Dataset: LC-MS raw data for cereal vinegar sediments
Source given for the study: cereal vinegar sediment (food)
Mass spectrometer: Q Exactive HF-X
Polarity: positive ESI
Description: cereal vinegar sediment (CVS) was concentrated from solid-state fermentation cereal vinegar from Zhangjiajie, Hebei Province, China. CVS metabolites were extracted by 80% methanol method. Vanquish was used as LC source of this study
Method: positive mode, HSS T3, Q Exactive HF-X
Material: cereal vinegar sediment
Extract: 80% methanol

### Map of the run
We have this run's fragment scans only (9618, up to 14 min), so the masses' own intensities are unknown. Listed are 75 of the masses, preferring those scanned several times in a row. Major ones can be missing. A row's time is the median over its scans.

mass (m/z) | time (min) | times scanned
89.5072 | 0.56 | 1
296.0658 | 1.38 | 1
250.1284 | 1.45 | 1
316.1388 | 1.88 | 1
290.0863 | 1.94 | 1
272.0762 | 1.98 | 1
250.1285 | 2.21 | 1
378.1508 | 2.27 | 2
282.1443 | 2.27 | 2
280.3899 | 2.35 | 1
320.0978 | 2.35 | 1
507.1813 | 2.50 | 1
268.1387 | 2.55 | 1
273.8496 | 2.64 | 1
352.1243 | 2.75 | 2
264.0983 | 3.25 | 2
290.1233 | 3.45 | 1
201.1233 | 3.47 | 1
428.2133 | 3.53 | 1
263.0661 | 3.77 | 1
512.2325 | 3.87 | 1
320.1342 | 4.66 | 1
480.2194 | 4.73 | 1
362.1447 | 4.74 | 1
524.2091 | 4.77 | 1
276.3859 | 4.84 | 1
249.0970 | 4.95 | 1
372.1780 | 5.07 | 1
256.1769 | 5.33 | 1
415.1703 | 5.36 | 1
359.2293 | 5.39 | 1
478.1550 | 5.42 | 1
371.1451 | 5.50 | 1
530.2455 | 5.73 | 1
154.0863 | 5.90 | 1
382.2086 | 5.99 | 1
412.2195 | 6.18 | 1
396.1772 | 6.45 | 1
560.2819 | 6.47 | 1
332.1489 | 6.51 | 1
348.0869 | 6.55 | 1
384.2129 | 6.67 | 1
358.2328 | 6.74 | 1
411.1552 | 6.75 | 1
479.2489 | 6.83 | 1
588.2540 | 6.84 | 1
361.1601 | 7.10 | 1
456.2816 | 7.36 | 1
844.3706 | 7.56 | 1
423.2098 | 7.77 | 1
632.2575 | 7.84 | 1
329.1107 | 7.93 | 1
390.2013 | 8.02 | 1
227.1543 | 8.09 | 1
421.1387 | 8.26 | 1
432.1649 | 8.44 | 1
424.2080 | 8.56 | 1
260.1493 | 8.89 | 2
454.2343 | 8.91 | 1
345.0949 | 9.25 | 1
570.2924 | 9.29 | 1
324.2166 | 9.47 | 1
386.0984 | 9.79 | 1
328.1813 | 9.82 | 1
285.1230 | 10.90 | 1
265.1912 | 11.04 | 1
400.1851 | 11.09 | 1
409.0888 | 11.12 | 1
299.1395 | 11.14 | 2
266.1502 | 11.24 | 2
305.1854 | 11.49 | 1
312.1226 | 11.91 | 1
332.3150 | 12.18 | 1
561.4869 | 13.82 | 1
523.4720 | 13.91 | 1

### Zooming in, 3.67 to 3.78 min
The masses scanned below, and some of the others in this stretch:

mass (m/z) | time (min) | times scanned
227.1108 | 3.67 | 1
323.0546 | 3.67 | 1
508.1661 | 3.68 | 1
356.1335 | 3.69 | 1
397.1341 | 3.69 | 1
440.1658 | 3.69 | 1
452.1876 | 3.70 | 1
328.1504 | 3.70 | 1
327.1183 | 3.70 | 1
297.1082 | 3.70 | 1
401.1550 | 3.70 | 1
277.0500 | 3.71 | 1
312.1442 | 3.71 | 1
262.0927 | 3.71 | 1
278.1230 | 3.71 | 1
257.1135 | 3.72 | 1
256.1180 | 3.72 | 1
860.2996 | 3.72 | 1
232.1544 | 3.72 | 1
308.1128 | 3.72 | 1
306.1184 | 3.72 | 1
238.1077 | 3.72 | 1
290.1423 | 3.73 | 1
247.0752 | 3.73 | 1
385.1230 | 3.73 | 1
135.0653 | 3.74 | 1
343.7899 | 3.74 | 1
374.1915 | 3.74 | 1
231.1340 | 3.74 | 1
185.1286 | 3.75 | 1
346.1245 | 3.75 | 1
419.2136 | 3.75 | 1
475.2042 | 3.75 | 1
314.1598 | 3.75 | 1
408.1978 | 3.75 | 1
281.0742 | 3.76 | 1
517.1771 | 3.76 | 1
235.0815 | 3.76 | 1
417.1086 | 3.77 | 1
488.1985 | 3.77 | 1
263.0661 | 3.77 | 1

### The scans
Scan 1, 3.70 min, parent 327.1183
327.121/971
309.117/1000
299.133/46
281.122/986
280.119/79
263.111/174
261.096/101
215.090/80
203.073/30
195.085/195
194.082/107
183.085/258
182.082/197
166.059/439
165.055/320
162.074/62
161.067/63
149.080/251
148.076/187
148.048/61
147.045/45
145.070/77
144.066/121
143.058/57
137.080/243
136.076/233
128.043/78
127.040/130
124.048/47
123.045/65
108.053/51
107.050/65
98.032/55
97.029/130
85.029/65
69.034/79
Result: Fragments with one fitting formula: 144.066 C6H10NO3+, 136.076 C8H10NO+, 127.040 C6H7O3+, 123.045 C7H7O2+, 107.050 C7H7O+, 97.029 C5H5O2+, 85.029 C4H5O2+, 69.034 C4H5O+. Commonly read as 136.076 (tyrosine immonium), though other structures fit. No formula scored well. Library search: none.

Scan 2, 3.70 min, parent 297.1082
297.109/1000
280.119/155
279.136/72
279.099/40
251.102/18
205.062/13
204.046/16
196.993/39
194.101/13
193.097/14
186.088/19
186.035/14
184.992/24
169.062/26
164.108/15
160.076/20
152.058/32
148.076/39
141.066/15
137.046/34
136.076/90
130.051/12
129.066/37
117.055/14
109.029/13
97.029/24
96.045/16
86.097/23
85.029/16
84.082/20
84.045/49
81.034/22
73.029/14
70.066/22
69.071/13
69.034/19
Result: Neutral losses: H2O to 279.099. Fragments with one fitting formula: 169.062 C7H9N2O3+, 164.108 C10H14NO+, 141.066 C6H9N2O2+, 137.046 C5H5N4O+, 136.076 C8H10NO+, 130.051 C5H8NO3+, 129.066 C5H9N2O2+, 117.055 C5H9O3+, 109.029 C6H5O2+, 97.029 C5H5O2+, 96.045 C5H6NO+, 86.097 C5H12N+, 85.029 C4H5O2+, 84.082 C5H10N+, 84.045 C4H6NO+, 81.034 C5H5O+, 73.029 C3H5O2+, 70.066 C4H8N+, 69.034 C4H5O+. Commonly read as 136.076 (tyrosine immonium), 84.045 (glutamate or glutamine fragment), though other structures fit. No formula scored well. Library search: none.

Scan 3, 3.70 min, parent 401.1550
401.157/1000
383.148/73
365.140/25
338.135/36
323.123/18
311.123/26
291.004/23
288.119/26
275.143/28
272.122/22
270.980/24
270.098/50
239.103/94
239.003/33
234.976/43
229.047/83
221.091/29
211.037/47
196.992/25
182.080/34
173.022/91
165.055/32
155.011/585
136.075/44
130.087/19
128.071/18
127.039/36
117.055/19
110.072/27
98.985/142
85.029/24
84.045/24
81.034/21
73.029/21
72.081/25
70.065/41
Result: Neutral losses: C6H10O5 to 239.103. Fragments with one fitting formula: 70.065 C4H8N+. No formula scored well. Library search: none.

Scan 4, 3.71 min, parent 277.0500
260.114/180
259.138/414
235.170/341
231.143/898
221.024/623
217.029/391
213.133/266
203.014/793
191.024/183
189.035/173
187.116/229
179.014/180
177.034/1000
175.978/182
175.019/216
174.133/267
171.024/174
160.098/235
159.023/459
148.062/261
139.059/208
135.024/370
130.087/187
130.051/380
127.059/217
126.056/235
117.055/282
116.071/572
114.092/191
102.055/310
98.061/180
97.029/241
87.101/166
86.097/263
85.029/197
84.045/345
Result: Reads as metal adduct ion.

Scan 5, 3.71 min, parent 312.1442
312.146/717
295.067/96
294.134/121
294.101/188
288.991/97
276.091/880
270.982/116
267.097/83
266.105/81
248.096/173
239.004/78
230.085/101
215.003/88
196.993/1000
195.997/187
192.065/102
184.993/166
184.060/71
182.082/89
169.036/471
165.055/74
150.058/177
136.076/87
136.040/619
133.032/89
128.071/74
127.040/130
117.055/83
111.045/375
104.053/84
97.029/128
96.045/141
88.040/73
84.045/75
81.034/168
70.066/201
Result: Ion formula probably C15H22NO6+. This scan alone may not settle the call.

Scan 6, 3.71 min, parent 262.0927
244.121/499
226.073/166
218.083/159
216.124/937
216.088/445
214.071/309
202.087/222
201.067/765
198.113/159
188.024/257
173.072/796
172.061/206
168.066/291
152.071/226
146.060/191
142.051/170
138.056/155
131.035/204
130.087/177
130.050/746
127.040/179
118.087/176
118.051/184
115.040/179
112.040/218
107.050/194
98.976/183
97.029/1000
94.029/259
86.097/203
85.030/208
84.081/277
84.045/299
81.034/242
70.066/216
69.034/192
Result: Neutral losses: 2 H2O to 226.073, CH2O2 to 216.088, C5H8O4 to 130.050. Fragments with one fitting formula: 168.066 C8H10NO3+, 152.071 C8H10NO2+, 142.051 C6H8NO3+, 138.056 C7H8NO2+, 131.035 C5H7O4+, 130.087 C6H12NO2+, 130.050 C5H8NO3+, 127.040 C6H7O3+, 118.087 C5H12NO2+, 118.051 C4H8NO3+, 115.040 C5H7O3+, 112.040 C5H6NO2+, 97.029 C5H5O2+, 94.029 C5H4NO+, 86.097 C5H12N+, 84.081 C5H10N+, 84.045 C4H6NO+, 81.034 C5H5O+, 70.066 C4H8N+, 69.034 C4H5O+. Commonly read as 86.097 (leucine or isoleucine immonium), 84.081 (lysine or pipecolate immonium), 84.045 (glutamate or glutamine fragment), though other structures fit. No formula scored well. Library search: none.

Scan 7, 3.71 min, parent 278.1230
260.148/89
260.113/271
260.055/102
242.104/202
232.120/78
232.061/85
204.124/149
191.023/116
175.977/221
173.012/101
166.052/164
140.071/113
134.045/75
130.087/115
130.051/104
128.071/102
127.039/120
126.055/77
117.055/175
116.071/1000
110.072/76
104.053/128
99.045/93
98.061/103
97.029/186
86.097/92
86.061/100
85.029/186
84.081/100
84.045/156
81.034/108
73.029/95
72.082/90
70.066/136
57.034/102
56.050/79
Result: Likely formula C11H19NO7 ([M+H]+, ion C11H20NO7+).
Peak assignments: 56.050: C3H6N+ | 57.034: C3H5O+ | 70.066: C4H8N+ | 72.082: C4H10N+ | 73.029: C3H5O2+ | 81.034: C5H5O+ | 84.045: C4H6NO+ | 84.081: C5H10N+ | 85.029: C4H5O2+ | 86.061: C4H8NO+ | 86.097: C5H12N+ | 97.029: C5H5O2+ | 98.061: C5H8NO+ | 99.045: C5H7O2+ | 116.071: C5H10NO2+ | 117.055: C5H9O3+ | 126.055: C6H8NO2+ | 127.039: C6H7O3+ | 128.071: C6H10NO2+ | 130.051: C5H8NO3+ | 130.087: C6H12NO2+ | 134.045: C4H8NO4+ | 140.071: C7H10NO2+ | 204.124: C9H18NO4+ (loss of C2H2O3) | 232.120: C10H18NO5+ (loss of CH2O2) | 242.104: C11H16NO5+ (loss of 2 H2O) | 260.113: C11H18NO6+ (loss of H2O)

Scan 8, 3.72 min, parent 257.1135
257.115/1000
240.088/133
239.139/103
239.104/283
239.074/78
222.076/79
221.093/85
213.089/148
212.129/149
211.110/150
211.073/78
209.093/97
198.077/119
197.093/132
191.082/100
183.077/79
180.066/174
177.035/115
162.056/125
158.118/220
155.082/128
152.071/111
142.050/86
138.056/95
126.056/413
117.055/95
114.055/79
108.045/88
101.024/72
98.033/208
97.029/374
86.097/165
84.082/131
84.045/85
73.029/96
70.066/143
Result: Ion formula probably C11H17N2O5+.
Peak assignments: 70.066: C4H8N+ | 73.029: C3H5O2+ | 84.045: C4H6NO+ | 84.082: C5H10N+ | 86.097: C5H12N+ | 97.029: C5H5O2+ | 101.024: C4H5O3+ | 108.045: C6H6NO+ | 114.055: C5H8NO2+ | 117.055: C5H9O3+ | 126.056: C6H8NO2+ | 138.056: C7H8NO2+ | 142.050: C6H8NO3+ | 152.071: C8H10NO2+ | 155.082: C7H11N2O2+ | 158.118: C8H16NO2+ (loss of C3HNO3) | 162.056: C9H8NO2+ | 180.066: C9H10NO3+ (loss of C2H7NO2) | 183.077: C8H11N2O3+ (loss of C3H6O2) | 191.082: C10H11N2O2+ | 197.093: C9H13N2O3+ (loss of C2H4O2) | 198.077: C9H12NO4+ (loss of C2H5NO) | 209.093: C10H13N2O3+ (loss of CH4O2) | 211.073: C9H11N2O4+ (loss of C2H6O) | 213.089: C9H13N2O4+ (loss of C2H4O) | 221.093: C11H13N2O3+ (loss of 2 H2O) | 222.076: C11H12NO4+ (loss of H2O + NH3) | 239.104: C11H15N2O4+ (loss of H2O) | 240.088: C11H14NO5+ (loss of NH3) | 257.115: C11H17N2O5+ (precursor)

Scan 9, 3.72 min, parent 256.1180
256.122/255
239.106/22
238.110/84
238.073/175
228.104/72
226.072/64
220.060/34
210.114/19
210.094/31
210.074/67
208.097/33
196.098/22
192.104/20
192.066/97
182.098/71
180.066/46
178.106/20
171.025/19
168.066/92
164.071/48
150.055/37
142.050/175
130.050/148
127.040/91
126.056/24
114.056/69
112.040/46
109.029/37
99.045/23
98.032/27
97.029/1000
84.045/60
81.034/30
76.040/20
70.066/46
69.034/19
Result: Composition C12H18NO5+; not identified further.
Peak assignments: 70.066: C4H8N+ | 84.045: C4H6NO+ | 97.029: C5H5O2+ | 112.040: C5H6NO2+ | 114.056: C5H8NO2+ | 127.040: C6H7O3+ | 130.050: C5H8NO3+ | 142.050: C6H8NO3+ | 164.071: C9H10NO2+ (loss of C3H8O3) | 168.066: C8H10NO3+ (loss of C4H8O2) | 180.066: C9H10NO3+ (loss of C3H8O2) | 192.066: C10H10NO3+ | 226.072: C10H12NO5+ (loss of C2H6) | 256.122: C12H18NO5+ (precursor)

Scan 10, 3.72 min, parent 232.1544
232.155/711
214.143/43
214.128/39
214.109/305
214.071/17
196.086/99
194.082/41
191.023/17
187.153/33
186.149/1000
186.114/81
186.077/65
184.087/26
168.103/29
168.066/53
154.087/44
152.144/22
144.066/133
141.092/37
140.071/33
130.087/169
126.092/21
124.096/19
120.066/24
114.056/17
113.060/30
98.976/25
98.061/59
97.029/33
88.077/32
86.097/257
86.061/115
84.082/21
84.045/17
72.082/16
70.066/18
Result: Composition C11H22NO4+; not identified further.
Peak assignments: 86.061: C4H8NO+ | 86.097: C5H12N+ | 98.061: C5H8NO+ | 130.087: C6H12NO2+ | 144.066: C6H10NO3+ (loss of C5H12O) | 154.087: C8H12NO2+ | 186.114: C9H16NO3+ (loss of C2H6O) | 186.149: C10H20NO2+ (loss of CH2O2) | 232.155: C11H22NO4+ (precursor)

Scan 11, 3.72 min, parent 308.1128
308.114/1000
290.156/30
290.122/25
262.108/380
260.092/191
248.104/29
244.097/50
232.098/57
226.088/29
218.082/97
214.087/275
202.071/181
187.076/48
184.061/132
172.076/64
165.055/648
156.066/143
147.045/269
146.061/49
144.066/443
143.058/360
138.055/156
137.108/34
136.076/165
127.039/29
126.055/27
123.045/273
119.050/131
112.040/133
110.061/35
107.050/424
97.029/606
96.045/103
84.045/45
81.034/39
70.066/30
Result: Composition C15H18NO6+; not identified further.
Peak assignments: 70.066: C4H8N+ | 81.034: C5H5O+ | 84.045: C4H6NO+ | 96.045: C5H6NO+ | 97.029: C5H5O2+ | 107.050: C7H7O+ | 110.061: C6H8NO+ | 112.040: C5H6NO2+ | 119.050: C8H7O+ | 123.045: C7H7O2+ | 126.055: C6H8NO2+ | 127.039: C6H7O3+ | 136.076: C8H10NO+ | 138.055: C7H8NO2+ | 144.066: C6H10NO3+ | 146.061: C9H8NO+ | 147.045: C9H7O2+ | 156.066: C7H10NO3+ | 165.055: C9H9O3+ | 172.076: C11H10NO+ | 184.061: C8H10NO4+ | 187.076: C12H11O2+ | 202.071: C8H12NO5+ | 214.087: C13H12NO2+ (loss of C2H6O4) | 218.082: C12H12NO3+ (loss of C3H6O3) | 226.088: C14H12NO2+ | 232.098: C13H14NO3+ (loss of C2H4O3) | 244.097: C14H14NO3+ (loss of CH2O2 + H2O) | 260.092: C14H14NO4+ (loss of CH4O2) | 262.108: C14H16NO4+ (loss of CH2O2) | 308.114: C15H18NO6+ (precursor)

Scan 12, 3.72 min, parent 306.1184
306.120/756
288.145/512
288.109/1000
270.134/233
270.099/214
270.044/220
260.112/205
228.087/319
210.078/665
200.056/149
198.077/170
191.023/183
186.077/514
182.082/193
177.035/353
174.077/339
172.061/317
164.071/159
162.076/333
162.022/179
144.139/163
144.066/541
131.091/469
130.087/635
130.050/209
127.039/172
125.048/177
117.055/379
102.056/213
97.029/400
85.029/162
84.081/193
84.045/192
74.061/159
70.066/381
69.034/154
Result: Composition C12H20NO8+; not identified further.
Peak assignments: 69.034: C4H5O+ | 70.066: C4H8N+ | 74.061: C3H8NO+ | 84.045: C4H6NO+ | 84.081: C5H10N+ | 85.029: C4H5O2+ | 97.029: C5H5O2+ | 102.056: C4H8NO2+ | 117.055: C5H9O3+ | 125.048: C6H7NO2+• | 127.039: C6H7O3+ | 130.050: C5H8NO3+ | 130.087: C6H12NO2+ | 144.066: C6H10NO3+ | 144.139: C8H18NO+ | 162.076: C6H12NO4+ | 164.071: C9H10NO2+ | 172.061: C7H10NO4+ | 174.077: C7H12NO4+ | 182.082: C9H12NO3+ | 186.077: C8H12NO4+ | 198.077: C9H12NO4+ | 200.056: C8H10NO5+ | 210.078: C10H12NO4+ | 228.087: C10H14NO5+ (loss of C2H6O3) | 270.099: C12H16NO6+ (loss of 2 H2O) | 288.109: C12H18NO7+ (loss of H2O) | 306.120: C12H20NO8+ (precursor)

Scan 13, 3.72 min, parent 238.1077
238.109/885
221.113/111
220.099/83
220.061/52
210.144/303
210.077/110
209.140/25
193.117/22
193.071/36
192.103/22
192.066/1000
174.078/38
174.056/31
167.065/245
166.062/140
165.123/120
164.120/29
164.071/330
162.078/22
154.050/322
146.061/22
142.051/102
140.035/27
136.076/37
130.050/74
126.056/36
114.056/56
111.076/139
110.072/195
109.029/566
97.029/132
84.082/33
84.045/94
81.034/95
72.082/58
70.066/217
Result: Composition C12H16NO4+; not identified further.
Peak assignments: 70.066: C4H8N+ | 72.082: C4H10N+ | 81.034: C5H5O+ | 84.045: C4H6NO+ | 97.029: C5H5O2+ | 109.029: C6H5O2+ | 114.056: C5H8NO2+ | 130.050: C5H8NO3+ | 142.051: C6H8NO3+ (loss of C6H8O) | 154.050: C7H8NO3+ (loss of C5H8O) | 164.071: C9H10NO2+ (loss of C3H6O2) | 192.066: C10H10NO3+ (loss of C2H6O) | 210.077: C10H12NO4+ (loss of C2H4) | 238.109: C12H16NO4+ (precursor)

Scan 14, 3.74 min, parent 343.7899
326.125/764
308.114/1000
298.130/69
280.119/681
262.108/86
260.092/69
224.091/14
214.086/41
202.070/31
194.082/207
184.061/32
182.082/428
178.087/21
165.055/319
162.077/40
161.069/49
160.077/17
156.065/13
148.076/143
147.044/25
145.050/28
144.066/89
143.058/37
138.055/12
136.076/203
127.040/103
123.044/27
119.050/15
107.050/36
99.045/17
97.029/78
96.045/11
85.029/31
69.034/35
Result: Fragments with one fitting formula: 136.076 C8H10NO+, 127.040 C6H7O3+, 97.029 C5H5O2+. Commonly read as 136.076 (tyrosine immonium), though other structures fit. No formula scored well. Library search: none.

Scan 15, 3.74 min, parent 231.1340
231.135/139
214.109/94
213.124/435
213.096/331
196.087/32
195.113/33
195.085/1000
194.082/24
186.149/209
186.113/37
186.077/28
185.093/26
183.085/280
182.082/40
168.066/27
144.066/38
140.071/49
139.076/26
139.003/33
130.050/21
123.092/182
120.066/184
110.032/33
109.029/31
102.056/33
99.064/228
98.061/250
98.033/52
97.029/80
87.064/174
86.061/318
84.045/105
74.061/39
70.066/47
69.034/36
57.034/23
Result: Ion formula probably C10H19N2O4+. The call may need more than this one scan.

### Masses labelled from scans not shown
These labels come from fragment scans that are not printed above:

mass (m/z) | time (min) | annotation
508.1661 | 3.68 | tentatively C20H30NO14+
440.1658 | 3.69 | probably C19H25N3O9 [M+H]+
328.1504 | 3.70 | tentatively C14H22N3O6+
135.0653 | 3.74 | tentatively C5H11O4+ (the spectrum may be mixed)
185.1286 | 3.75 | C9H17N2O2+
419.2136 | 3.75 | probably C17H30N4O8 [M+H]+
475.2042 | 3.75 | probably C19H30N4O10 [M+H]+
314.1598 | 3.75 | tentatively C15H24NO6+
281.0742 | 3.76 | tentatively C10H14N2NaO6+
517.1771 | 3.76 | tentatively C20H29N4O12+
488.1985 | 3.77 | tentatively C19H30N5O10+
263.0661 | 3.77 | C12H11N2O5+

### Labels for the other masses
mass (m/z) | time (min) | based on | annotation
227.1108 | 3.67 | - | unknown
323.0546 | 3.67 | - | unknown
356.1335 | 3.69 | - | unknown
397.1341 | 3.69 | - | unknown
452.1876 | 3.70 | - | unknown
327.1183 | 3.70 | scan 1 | unknown
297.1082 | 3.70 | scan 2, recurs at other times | unknown (perhaps background, or a peak's tail)
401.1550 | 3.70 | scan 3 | unknown
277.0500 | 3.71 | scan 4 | probably a metal adduct ion
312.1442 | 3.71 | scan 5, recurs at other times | tentatively C15H22NO6+ (perhaps background, or a peak's tail)
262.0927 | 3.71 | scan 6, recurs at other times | unknown (perhaps background, or a peak's tail)
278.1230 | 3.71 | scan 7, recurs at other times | probably C11H19NO7 [M+H]+ (perhaps background, or a peak's tail)
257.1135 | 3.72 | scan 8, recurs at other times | tentatively C11H17N2O5+ (perhaps background, or a peak's tail)
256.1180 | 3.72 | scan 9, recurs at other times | C12H18NO5+ (perhaps background, or a peak's tail)
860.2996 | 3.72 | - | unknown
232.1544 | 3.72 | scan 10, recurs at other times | C11H22NO4+ (perhaps background, or a peak's tail)
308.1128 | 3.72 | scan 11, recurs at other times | C15H18NO6+ (perhaps background, or a peak's tail)
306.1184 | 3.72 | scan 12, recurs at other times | C12H20NO8+ (perhaps background, or a peak's tail)
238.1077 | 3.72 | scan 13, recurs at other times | C12H16NO4+ (perhaps background, or a peak's tail)
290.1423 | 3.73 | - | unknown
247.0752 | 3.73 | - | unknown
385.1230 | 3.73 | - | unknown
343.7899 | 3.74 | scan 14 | unknown
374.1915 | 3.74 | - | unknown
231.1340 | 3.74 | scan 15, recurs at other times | tentatively C10H19N2O4+ (perhaps background, or a peak's tail)
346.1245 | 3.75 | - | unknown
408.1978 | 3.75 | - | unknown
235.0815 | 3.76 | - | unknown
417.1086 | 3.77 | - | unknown